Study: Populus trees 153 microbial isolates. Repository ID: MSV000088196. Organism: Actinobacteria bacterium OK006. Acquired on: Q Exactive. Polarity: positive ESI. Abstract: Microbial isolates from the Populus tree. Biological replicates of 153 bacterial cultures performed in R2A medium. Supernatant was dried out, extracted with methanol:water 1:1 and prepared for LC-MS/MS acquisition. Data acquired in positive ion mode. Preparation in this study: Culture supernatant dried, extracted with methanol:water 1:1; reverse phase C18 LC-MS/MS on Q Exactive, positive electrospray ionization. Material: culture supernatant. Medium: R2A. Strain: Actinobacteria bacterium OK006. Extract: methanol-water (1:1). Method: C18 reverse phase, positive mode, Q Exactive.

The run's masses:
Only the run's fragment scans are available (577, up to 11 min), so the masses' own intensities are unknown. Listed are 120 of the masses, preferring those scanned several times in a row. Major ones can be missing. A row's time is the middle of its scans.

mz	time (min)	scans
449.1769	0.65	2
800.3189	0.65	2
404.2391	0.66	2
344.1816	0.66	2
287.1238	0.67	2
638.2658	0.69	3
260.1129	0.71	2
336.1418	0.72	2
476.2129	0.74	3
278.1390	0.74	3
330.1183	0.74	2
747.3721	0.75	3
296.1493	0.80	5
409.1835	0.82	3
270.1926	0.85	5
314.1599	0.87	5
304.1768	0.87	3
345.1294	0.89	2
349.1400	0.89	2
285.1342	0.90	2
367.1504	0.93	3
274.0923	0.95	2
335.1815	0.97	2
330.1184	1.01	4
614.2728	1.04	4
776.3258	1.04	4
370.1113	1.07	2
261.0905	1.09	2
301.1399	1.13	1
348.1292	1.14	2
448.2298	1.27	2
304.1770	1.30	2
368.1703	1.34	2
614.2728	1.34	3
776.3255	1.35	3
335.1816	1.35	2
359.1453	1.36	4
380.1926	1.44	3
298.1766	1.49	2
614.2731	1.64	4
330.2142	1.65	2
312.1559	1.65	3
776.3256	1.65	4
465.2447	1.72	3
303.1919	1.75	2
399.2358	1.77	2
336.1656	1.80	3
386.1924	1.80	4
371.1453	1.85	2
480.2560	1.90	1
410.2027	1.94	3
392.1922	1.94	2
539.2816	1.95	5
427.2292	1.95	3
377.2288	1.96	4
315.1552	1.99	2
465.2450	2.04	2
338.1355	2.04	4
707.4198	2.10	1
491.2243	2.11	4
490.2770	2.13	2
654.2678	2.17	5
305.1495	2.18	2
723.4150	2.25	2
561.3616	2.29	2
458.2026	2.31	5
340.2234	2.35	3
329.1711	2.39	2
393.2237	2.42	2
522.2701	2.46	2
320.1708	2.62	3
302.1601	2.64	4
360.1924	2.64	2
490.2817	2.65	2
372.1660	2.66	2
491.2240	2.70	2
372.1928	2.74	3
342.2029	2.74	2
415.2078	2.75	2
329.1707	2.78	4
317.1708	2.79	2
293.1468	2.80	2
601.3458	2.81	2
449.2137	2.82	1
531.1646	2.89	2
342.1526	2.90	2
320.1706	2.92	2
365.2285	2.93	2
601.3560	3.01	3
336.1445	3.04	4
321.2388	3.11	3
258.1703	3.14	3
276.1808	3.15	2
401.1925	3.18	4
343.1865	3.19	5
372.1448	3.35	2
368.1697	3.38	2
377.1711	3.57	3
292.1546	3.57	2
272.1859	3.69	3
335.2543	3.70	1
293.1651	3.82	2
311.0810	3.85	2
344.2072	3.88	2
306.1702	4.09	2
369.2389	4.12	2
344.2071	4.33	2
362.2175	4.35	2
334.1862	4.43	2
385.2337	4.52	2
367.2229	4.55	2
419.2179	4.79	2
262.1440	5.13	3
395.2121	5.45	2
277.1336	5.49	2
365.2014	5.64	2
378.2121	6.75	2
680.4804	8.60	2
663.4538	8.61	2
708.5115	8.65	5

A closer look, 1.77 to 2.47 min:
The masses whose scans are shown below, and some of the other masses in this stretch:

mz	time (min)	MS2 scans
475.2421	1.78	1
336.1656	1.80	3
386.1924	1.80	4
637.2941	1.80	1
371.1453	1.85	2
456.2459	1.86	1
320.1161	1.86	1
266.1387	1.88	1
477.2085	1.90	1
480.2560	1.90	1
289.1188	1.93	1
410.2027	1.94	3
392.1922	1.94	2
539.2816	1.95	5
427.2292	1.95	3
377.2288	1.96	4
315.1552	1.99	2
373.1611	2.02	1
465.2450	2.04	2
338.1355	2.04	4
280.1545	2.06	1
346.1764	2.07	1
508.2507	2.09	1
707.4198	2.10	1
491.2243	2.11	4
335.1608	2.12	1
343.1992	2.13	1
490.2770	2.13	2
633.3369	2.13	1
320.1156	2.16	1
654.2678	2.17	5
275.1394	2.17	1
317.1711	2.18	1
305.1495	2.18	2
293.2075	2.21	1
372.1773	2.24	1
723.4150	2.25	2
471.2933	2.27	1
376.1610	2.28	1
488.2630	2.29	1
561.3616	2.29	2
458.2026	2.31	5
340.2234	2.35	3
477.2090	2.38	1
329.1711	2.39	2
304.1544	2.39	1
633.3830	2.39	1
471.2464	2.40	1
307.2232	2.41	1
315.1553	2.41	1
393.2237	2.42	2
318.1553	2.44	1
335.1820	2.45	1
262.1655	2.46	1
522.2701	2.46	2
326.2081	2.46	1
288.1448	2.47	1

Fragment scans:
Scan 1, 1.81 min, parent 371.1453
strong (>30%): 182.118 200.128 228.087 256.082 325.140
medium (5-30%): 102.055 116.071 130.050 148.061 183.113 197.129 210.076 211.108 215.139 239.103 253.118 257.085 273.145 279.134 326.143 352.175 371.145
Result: Likely formula C16H22N2O8 ([M+H]+, ion C16H23N2O8+).
Peak assignments:
- 371.145 precursor
- 325.140 C15H21N2O6+
- 279.134 C14H19N2O4+
- 273.145 C12H21N2O5+
- 256.082 C11H14NO6+
- 253.118 C12H17N2O4+
- 239.103 C11H15N2O4+
- 228.087 C10H14NO5+
- 215.139 C10H19N2O3+
- 211.108 C10H15N2O3+
- 210.076 C10H12NO4+
- 200.128 C10H18NO3+
- 197.129 C10H17N2O2+
- 183.113 C9H15N2O2+
- 182.118 C10H16NO2+
- 148.061 C5H10NO4+
- 130.050 C5H8NO3+
- 116.071 C5H10NO2+
- 102.055 C4H8NO2+

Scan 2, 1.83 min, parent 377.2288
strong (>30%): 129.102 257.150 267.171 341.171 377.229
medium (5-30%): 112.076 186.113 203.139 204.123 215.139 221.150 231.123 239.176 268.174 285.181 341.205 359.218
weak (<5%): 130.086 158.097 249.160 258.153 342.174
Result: Likely formula C17H32N2O7 ([M+H]+, ion C17H33N2O7+).
Peak assignments:
- 377.229 precursor
- 359.218 C17H31N2O6+
- 285.181 C14H25N2O4+
- 267.171 C14H23N2O3+
- 257.150 C12H21N2O4+
- 239.176 C13H23N2O2+
- 231.123 C11H19O5+
- 221.150 C9H21N2O4+
- 215.139 C10H19N2O3+
- 204.123 C9H18NO4+
- 203.139 C9H19N2O3+
- 186.113 C9H16NO3+
- 129.102 C6H13N2O+
- 112.076 C6H10NO+

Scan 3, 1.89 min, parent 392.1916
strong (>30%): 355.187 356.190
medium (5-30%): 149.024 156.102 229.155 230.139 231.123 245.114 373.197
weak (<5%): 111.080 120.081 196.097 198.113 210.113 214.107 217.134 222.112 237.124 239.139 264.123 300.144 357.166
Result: Tentative composition C17H30NO9+. This spectrum alone may not be enough to confirm it.

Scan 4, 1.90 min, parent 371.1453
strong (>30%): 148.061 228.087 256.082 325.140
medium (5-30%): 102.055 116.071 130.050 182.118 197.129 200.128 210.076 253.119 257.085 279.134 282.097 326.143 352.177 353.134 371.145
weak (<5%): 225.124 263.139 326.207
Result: Likely formula C16H22N2O8 ([M+H]+, ion C16H23N2O8+).
Peak assignments:
- 371.145 precursor
- 353.134 C16H21N2O7+
- 325.140 C15H21N2O6+
- 282.097 C13H16NO6+
- 279.134 C14H19N2O4+
- 263.139 C14H19N2O3+
- 256.082 C11H14NO6+
- 253.119 C12H17N2O4+
- 228.087 C10H14NO5+
- 225.124 C11H17N2O3+
- 210.076 C10H12NO4+
- 200.128 C10H18NO3+
- 197.129 C10H17N2O2+
- 182.118 C10H16NO2+
- 148.061 C5H10NO4+
- 130.050 C5H8NO3+
- 116.071 C5H10NO2+
- 102.055 C4H8NO2+

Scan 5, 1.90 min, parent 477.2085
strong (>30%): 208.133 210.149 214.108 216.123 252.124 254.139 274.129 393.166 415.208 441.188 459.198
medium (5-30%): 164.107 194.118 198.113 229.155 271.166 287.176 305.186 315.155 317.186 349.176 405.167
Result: Tentative composition C20H33N2O11+.
Peak assignments:
- 459.198 C20H31N2O10+
- 441.188 C20H29N2O9+
- 415.208 C19H31N2O8+
- 405.167 C20H25N2O7+
- 393.166 C19H25N2O7+
- 349.176 C18H25N2O5+
- 317.186 C18H25N2O3+
- 315.155 C14H23N2O6+
- 305.186 C17H25N2O3+
- 287.176 C17H23N2O2+
- 274.129 C12H20NO6+
- 271.166 C13H23N2O4+
- 254.139 C13H20NO4+
- 252.124 C13H18NO4+
- 229.155 C11H21N2O3+
- 216.123 C10H18NO4+
- 214.108 C10H16NO4+
- 210.149 C12H20NO2+
- 208.133 C12H18NO2+
- 198.113 C10H16NO3+
- 194.118 C11H16NO2+
- 164.107 C10H14NO+

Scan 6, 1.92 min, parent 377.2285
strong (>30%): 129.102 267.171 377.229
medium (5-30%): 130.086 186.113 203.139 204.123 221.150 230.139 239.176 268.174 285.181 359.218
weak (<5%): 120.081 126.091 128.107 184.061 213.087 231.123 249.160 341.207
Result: Likely formula C17H32N2O7 ([M+H]+, ion C17H33N2O7+).
Peak assignments:
- 377.229 precursor
- 359.218 C17H31N2O6+
- 285.181 C14H25N2O4+
- 267.171 C14H23N2O3+
- 249.160 C14H21N2O2+
- 239.176 C13H23N2O2+
- 231.123 C11H19O5+
- 230.139 C11H20NO4+
- 221.150 C9H21N2O4+
- 204.123 C9H18NO4+
- 203.139 C9H19N2O3+
- 186.113 C9H16NO3+
- 130.086 C6H12NO2+
- 129.102 C6H13N2O+

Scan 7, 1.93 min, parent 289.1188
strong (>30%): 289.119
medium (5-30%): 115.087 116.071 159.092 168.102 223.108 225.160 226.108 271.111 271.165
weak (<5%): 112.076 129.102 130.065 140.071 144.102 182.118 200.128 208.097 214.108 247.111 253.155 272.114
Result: Tentative composition C15H17N2O4+.
Peak assignments:
- 289.119 precursor
- 223.108 C11H15N2O3+
- 208.097 C11H14NO3+
- 168.102 C9H14NO2+
- 159.092 C10H11N2+
- 140.071 C7H10NO2+
- 130.065 C9H8N+
- 116.071 C5H10NO2+
- 115.087 C5H11N2O+
- 112.076 C6H10NO+

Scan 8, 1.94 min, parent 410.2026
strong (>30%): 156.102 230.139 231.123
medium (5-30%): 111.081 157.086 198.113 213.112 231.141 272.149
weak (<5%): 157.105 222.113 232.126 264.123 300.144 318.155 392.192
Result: The ion is best explained as C17H32NO10+.
Peak assignments:
- 318.155 C14H24NO7+
- 272.149 C13H22NO5+
- 231.123 C11H19O5+
- 230.139 C11H20NO4+
- 213.112 C11H17O4+
- 198.113 C10H16NO3+
- 157.086 C8H13O3+
- 156.102 C8H14NO2+
- 111.081 C7H11O+

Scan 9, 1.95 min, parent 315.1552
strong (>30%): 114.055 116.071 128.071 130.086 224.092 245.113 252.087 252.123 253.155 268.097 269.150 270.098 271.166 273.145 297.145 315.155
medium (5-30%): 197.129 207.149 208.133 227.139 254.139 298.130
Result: The ion is C14H23N2O6+.
Peak assignments:
- 315.155 precursor
- 297.145 C14H21N2O5+
- 273.145 C12H21N2O5+
- 271.166 C13H23N2O4+
- 270.098 C12H16NO6+
- 269.150 C13H21N2O4+
- 254.139 C13H20NO4+
- 253.155 C13H21N2O3+
- 252.123 C13H18NO4+
- 252.087 C12H14NO5+
- 245.113 C10H17N2O5+
- 227.139 C11H19N2O3+
- 224.092 C11H14NO4+
- 208.133 C12H18NO2+
- 207.149 C12H19N2O+
- 197.129 C10H17N2O2+
- 130.086 C6H12NO2+
- 128.071 C6H10NO2+
- 116.071 C5H10NO2+
- 114.055 C5H8NO2+

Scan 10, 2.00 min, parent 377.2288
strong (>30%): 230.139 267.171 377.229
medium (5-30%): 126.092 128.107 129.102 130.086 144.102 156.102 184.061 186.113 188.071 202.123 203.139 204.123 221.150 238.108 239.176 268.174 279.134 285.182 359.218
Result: Likely formula C17H32N2O7 ([M+H]+, ion C17H33N2O7+).
Peak assignments:
- 377.229 precursor
- 359.218 C17H31N2O6+
- 285.182 C14H25N2O4+
- 279.134 C14H19N2O4+
- 267.171 C14H23N2O3+
- 239.176 C13H23N2O2+
- 230.139 C11H20NO4+
- 221.150 C9H21N2O4+
- 204.123 C9H18NO4+
- 203.139 C9H19N2O3+
- 202.123 C13H16NO+
- 188.071 C11H10NO2+
- 186.113 C9H16NO3+
- 184.061 C8H10NO4+
- 156.102 C8H14NO2+
- 144.102 C7H14NO2+
- 130.086 C6H12NO2+
- 129.102 C6H13N2O+
- 128.107 C7H14NO+
- 126.092 C7H12NO+

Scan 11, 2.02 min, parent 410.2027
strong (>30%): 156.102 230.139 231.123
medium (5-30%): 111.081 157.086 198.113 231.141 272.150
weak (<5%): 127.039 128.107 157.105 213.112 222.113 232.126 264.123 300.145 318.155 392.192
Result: Precursor ion composition C17H32NO10+; no structure assigned.
Peak assignments:
- 272.150 C13H22NO5+
- 231.123 C11H19O5+
- 230.139 C11H20NO4+
- 213.112 C11H17O4+
- 198.113 C10H16NO3+
- 157.086 C8H13O3+
- 156.102 C8H14NO2+
- 111.081 C7H11O+

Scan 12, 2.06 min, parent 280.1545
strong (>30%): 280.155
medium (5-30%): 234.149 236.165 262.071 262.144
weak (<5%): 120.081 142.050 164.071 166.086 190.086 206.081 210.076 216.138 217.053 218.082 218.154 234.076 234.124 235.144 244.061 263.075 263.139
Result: The ion is C15H22NO4+.
Peak assignments:
- 280.155 precursor
- 262.144 C15H20NO3+
- 236.165 C14H22NO2+
- 234.149 C14H20NO2+
- 218.154 C14H20NO+
- 218.082 C12H12NO3+
- 216.138 C14H18NO+
- 210.076 C10H12NO4+
- 206.081 C11H12NO3+
- 190.086 C11H12NO2+
- 166.086 C9H12NO2+
- 164.071 C9H10NO2+
- 142.050 C6H8NO3+
- 120.081 C8H10N+

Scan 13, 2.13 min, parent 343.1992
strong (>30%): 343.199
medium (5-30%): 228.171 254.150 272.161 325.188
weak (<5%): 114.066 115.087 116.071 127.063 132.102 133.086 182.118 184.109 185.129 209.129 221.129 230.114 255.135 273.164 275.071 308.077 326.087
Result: Tentative composition C15H27N4O5+.
Peak assignments:
- 343.199 precursor
- 325.188 C15H25N4O4+
- 272.161 C12H22N3O4+
- 255.135 C12H19N2O4+
- 254.150 C12H20N3O3+
- 230.114 C9H16N3O4+
- 228.171 C11H22N3O2+
- 221.129 C12H17N2O2+
- 209.129 C11H17N2O2+
- 185.129 C9H17N2O2+
- 184.109 C8H14N3O2+
- 182.118 C10H16NO2+
- 133.086 C6H13O3+
- 132.102 C6H14NO2+
- 116.071 C5H10NO2+
- 115.087 C5H11N2O+
- 114.066 C4H8N3O+

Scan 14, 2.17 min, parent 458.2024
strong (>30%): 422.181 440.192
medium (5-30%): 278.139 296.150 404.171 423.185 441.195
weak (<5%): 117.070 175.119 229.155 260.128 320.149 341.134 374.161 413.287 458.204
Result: Neutral losses: H2O to 440.192, 2 H2O to 422.181, C6H12O6 to 278.139. Formula: undetermined. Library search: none.

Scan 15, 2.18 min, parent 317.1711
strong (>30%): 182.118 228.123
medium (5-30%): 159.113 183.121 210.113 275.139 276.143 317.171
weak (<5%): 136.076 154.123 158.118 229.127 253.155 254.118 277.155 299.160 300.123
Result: Tentative composition C14H25N2O6+.
Peak assignments:
- 317.171 precursor
- 253.155 C13H21N2O3+
- 228.123 C11H18NO4+
- 210.113 C11H16NO3+
- 182.118 C10H16NO2+
- 159.113 C7H15N2O2+
- 158.118 C8H16NO2+

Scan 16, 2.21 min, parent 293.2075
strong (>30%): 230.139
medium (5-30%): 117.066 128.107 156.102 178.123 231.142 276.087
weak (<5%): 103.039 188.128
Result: Tentative formulas, best first: C13H29N2O5+, score 0.72. Assuming C13H29N2O5+: assigned ions: 230.139 C11H20NO4+, 178.123 C11H16NO+, 156.102 C8H14NO2+, 128.107 C7H14NO+, 117.066 C4H9N2O2+. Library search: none.

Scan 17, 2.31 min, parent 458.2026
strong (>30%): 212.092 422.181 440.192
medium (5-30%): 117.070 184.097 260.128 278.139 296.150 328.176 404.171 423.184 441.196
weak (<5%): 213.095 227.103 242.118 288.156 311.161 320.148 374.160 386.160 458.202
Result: Formula only (level 4): C21H31NO10, [M+H]+.
Peak assignments:
- 458.202 precursor
- 440.192 C21H30NO9+
- 422.181 C21H28NO8+
- 404.171 C21H26NO7+
- 386.160 C21H24NO6+
- 374.160 C20H24NO6+
- 328.176 C16H26NO6+
- 296.150 C15H22NO5+
- 278.139 C15H20NO4+
- 260.128 C15H18NO3+
- 212.092 C10H14NO4+
- 184.097 C9H14NO3+
- 117.070 C9H9+

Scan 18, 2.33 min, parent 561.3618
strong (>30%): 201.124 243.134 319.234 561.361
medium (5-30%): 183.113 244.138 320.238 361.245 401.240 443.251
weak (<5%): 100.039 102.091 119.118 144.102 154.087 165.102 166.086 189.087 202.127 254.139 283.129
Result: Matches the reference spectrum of deferoxamine. Formula C25H48N6O8, ion [M+H]+, structure CC(=O)N(O)CCCCCNC(=O)CCC(=O)N(O)CCCCCNC(=O)CCC(=O)N(O)CCCCCN.
Peak assignments:
- 561.361 precursor
- 443.251 C20H35N4O7+
- 401.240 C18H33N4O6+
- 361.245 C16H33N4O5+
- 319.234 C14H31N4O4+ (piece *N(O)CCCCCNC(=O)CCC(=O)N(O)CCCCCN)
- 283.129 C13H19N2O5+
- 243.134 C11H19N2O4+ (piece *C(=O)CCC(=O)NCCCCCN(O)C(C)=O)
- 201.124 C9H17N2O3+
- 183.113 C9H15N2O2+
- 166.086 C9H12NO2+
- 165.102 C9H13N2O+
- 154.087 C8H12NO2+
- 144.102 C7H14NO2+ (piece *CCCCCN(O)C(C)=O)
- 119.118 C5H15N2O+ (piece *N(O)CCCCCN)
- 102.091 C5H12NO+
- 100.039 C4H6NO2+

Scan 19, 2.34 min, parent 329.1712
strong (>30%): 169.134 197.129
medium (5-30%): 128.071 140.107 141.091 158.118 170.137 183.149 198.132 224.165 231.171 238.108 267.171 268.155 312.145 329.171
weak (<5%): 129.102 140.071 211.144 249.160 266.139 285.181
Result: The ion is C15H25N2O6+.
Peak assignments:
- 329.171 precursor
- 312.145 C15H22NO6+
- 285.181 C14H25N2O4+
- 268.155 C14H22NO4+
- 267.171 C14H23N2O3+
- 238.108 C12H16NO4+
- 231.171 C11H23N2O3+
- 224.165 C13H22NO2+
- 197.129 C10H17N2O2+
- 183.149 C10H19N2O+
- 169.134 C9H17N2O+
- 158.118 C8H16NO2+
- 141.091 C8H13O2+
- 140.107 C8H14NO+
- 128.071 C6H10NO2+

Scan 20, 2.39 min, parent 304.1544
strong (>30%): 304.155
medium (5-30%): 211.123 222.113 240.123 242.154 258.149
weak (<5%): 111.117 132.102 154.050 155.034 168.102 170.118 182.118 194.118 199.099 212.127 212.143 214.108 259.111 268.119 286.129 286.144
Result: Likely formula C17H21NO4 ([M+H]+, ion C17H22NO4+).
Peak assignments:
- 304.155 precursor
- 286.144 C17H20NO3+
- 258.149 C16H20NO2+
- 242.154 C16H20NO+
- 240.123 C12H18NO4+
- 222.113 C12H16NO3+
- 214.108 C10H16NO4+
- 212.143 C15H18N+
- 194.118 C11H16NO2+
- 182.118 C10H16NO2+
- 170.118 C9H16NO2+
- 168.102 C9H14NO2+
- 155.034 C7H7O4+
- 154.050 C7H8NO3+
- 132.102 C6H14NO2+
- 111.117 C8H15+

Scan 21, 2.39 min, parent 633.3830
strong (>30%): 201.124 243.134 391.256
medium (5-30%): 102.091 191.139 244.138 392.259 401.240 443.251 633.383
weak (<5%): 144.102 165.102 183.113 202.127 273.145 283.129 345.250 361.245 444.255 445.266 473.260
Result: Likely formula C28H52N6O10 ([M+H]+, ion C28H53N6O10+).
Peak assignments:
- 633.383 precursor
- 443.251 C20H35N4O7+
- 401.240 C18H33N4O6+
- 391.256 C17H35N4O6+
- 361.245 C16H33N4O5+
- 243.134 C11H19N2O4+
- 201.124 C9H17N2O3+
- 191.139 C8H19N2O3+
- 183.113 C9H15N2O2+
- 102.091 C5H12NO+
Structure candidates for C28H52N6O10 [M+H]+, most likely first:
- CC(=O)N(O)CCCCCNC(=O)CCC(=O)N(O)CCCCCNC(=O)CCC(=O)N(O)CCCCCNC(=O)C(C)O (in silico) (0.20)
- none of these (0.80)

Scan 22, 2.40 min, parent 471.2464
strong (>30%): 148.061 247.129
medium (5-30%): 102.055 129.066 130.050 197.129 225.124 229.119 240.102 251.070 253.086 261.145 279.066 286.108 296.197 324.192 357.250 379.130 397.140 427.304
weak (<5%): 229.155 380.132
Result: Likely formula C21H34N4O8 ([M+H]+, ion C21H35N4O8+).
Peak assignments:
- 357.250 C17H33N4O4+
- 324.192 C16H26N3O4+
- 296.197 C15H26N3O3+
- 261.145 C11H21N2O5+
- 253.086 C16H13O3+
- 251.070 C16H11O3+
- 247.129 C10H19N2O5+
- 240.102 C15H14NO2+
- 229.155 C11H21N2O3+
- 229.119 C10H17N2O4+
- 225.124 C11H17N2O3+
- 197.129 C10H17N2O2+
- 148.061 C5H10NO4+
- 130.050 C5H8NO3+
- 129.066 C5H9N2O2+
- 102.055 C4H8NO2+

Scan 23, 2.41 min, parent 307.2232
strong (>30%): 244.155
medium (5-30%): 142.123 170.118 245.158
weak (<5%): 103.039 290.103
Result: Small ions: 142.123 C8H16NO+. Formula: undetermined. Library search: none.

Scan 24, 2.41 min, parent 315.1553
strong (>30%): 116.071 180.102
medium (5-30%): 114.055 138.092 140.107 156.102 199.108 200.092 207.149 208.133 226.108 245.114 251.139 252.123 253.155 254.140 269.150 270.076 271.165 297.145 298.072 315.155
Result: The ion is C14H23N2O6+. Likely class: Carboxylic acids and derivatives.
Peak assignments:
- 315.155 precursor
- 297.145 C14H21N2O5+
- 271.165 C13H23N2O4+
- 269.150 C13H21N2O4+
- 254.140 C13H20NO4+
- 253.155 C13H21N2O3+
- 252.123 C13H18NO4+
- 251.139 C13H19N2O3+
- 245.114 C10H17N2O5+
- 226.108 C11H16NO4+
- 208.133 C12H18NO2+
- 207.149 C12H19N2O+
- 200.092 C9H14NO4+
- 199.108 C9H15N2O3+
- 180.102 C10H14NO2+
- 156.102 C8H14NO2+
- 140.107 C8H14NO+
- 138.092 C8H12NO+
- 116.071 C5H10NO2+
- 114.055 C5H8NO2+

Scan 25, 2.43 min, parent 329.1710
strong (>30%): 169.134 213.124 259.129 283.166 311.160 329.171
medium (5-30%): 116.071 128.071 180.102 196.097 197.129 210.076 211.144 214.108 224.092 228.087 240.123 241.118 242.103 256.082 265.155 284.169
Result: Likely formula C15H24N2O6 ([M+H]+, ion C15H25N2O6+).
Peak assignments:
- 329.171 precursor
- 311.160 C15H23N2O5+
- 283.166 C14H23N2O4+
- 265.155 C14H21N2O3+
- 259.129 C11H19N2O5+
- 256.082 C11H14NO6+
- 242.103 C11H16NO5+
- 241.118 C11H17N2O4+
- 240.123 C12H18NO4+
- 228.087 C10H14NO5+
- 224.092 C11H14NO4+
- 214.108 C10H16NO4+
- 213.124 C10H17N2O3+
- 211.144 C11H19N2O2+
- 210.076 C10H12NO4+
- 197.129 C10H17N2O2+
- 196.097 C10H14NO3+
- 180.102 C10H14NO2+
- 169.134 C9H17N2O+
- 128.071 C6H10NO2+
- 116.071 C5H10NO2+

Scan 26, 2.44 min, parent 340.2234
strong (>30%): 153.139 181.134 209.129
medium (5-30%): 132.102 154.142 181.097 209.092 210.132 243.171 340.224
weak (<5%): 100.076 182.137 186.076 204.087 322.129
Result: Likely formula C17H29N3O4 ([M+H]+, ion C17H30N3O4+).
Peak assignments:
- 340.224 precursor
- 243.171 C12H23N2O3+
- 209.129 C11H17N2O2+
- 209.092 C10H13N2O3+
- 181.134 C10H17N2O+
- 181.097 C9H13N2O2+
- 153.139 C9H17N2+
- 132.102 C6H14NO2+

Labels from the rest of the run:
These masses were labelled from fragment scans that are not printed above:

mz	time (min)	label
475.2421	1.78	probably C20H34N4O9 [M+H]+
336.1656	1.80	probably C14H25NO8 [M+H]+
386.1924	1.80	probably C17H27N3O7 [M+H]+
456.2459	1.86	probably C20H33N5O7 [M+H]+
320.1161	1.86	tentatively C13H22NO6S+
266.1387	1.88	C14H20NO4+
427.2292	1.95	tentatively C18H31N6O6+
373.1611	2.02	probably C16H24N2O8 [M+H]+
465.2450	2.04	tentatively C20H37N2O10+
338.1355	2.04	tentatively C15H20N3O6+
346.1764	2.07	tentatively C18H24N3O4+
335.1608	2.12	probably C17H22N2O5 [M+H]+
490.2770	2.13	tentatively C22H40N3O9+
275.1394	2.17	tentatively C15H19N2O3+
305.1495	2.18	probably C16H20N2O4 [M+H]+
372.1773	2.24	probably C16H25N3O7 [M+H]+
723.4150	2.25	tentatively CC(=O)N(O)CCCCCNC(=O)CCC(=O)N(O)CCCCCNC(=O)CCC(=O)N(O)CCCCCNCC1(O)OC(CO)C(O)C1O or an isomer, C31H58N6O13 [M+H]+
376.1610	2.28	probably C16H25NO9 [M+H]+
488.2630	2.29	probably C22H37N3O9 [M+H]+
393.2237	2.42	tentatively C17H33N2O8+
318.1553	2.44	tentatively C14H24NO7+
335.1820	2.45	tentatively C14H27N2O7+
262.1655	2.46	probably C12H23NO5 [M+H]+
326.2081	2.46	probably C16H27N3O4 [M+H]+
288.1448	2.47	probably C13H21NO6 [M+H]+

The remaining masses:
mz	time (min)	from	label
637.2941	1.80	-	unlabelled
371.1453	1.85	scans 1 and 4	probably C16H22N2O8 [M+H]+
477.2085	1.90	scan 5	tentatively C20H33N2O11+
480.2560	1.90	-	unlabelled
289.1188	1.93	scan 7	tentatively C15H17N2O4+
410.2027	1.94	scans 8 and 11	C17H32NO10+
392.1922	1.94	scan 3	tentatively C17H30NO9+
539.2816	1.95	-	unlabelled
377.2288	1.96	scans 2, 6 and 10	probably C17H32N2O7 [M+H]+
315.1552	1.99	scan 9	C14H23N2O6+
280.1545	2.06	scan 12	C15H22NO4+
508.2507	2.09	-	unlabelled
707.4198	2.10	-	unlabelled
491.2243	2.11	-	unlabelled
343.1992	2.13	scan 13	tentatively C15H27N4O5+
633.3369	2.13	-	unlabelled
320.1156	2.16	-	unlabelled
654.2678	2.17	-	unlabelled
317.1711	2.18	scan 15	tentatively C14H25N2O6+
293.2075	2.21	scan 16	unlabelled
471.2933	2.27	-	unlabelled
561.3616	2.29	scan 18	putatively deferoxamine, C25H48N6O8 [M+H]+
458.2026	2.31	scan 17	probably C21H31NO10 [M+H]+
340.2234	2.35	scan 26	probably C17H29N3O4 [M+H]+
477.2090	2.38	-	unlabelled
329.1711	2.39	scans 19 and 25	probably C15H24N2O6 [M+H]+
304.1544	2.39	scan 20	probably C17H21NO4 [M+H]+
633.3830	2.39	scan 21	probably C28H52N6O10 [M+H]+
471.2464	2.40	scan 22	probably C21H34N4O8 [M+H]+
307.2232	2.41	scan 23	unlabelled
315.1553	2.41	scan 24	C14H23N2O6+
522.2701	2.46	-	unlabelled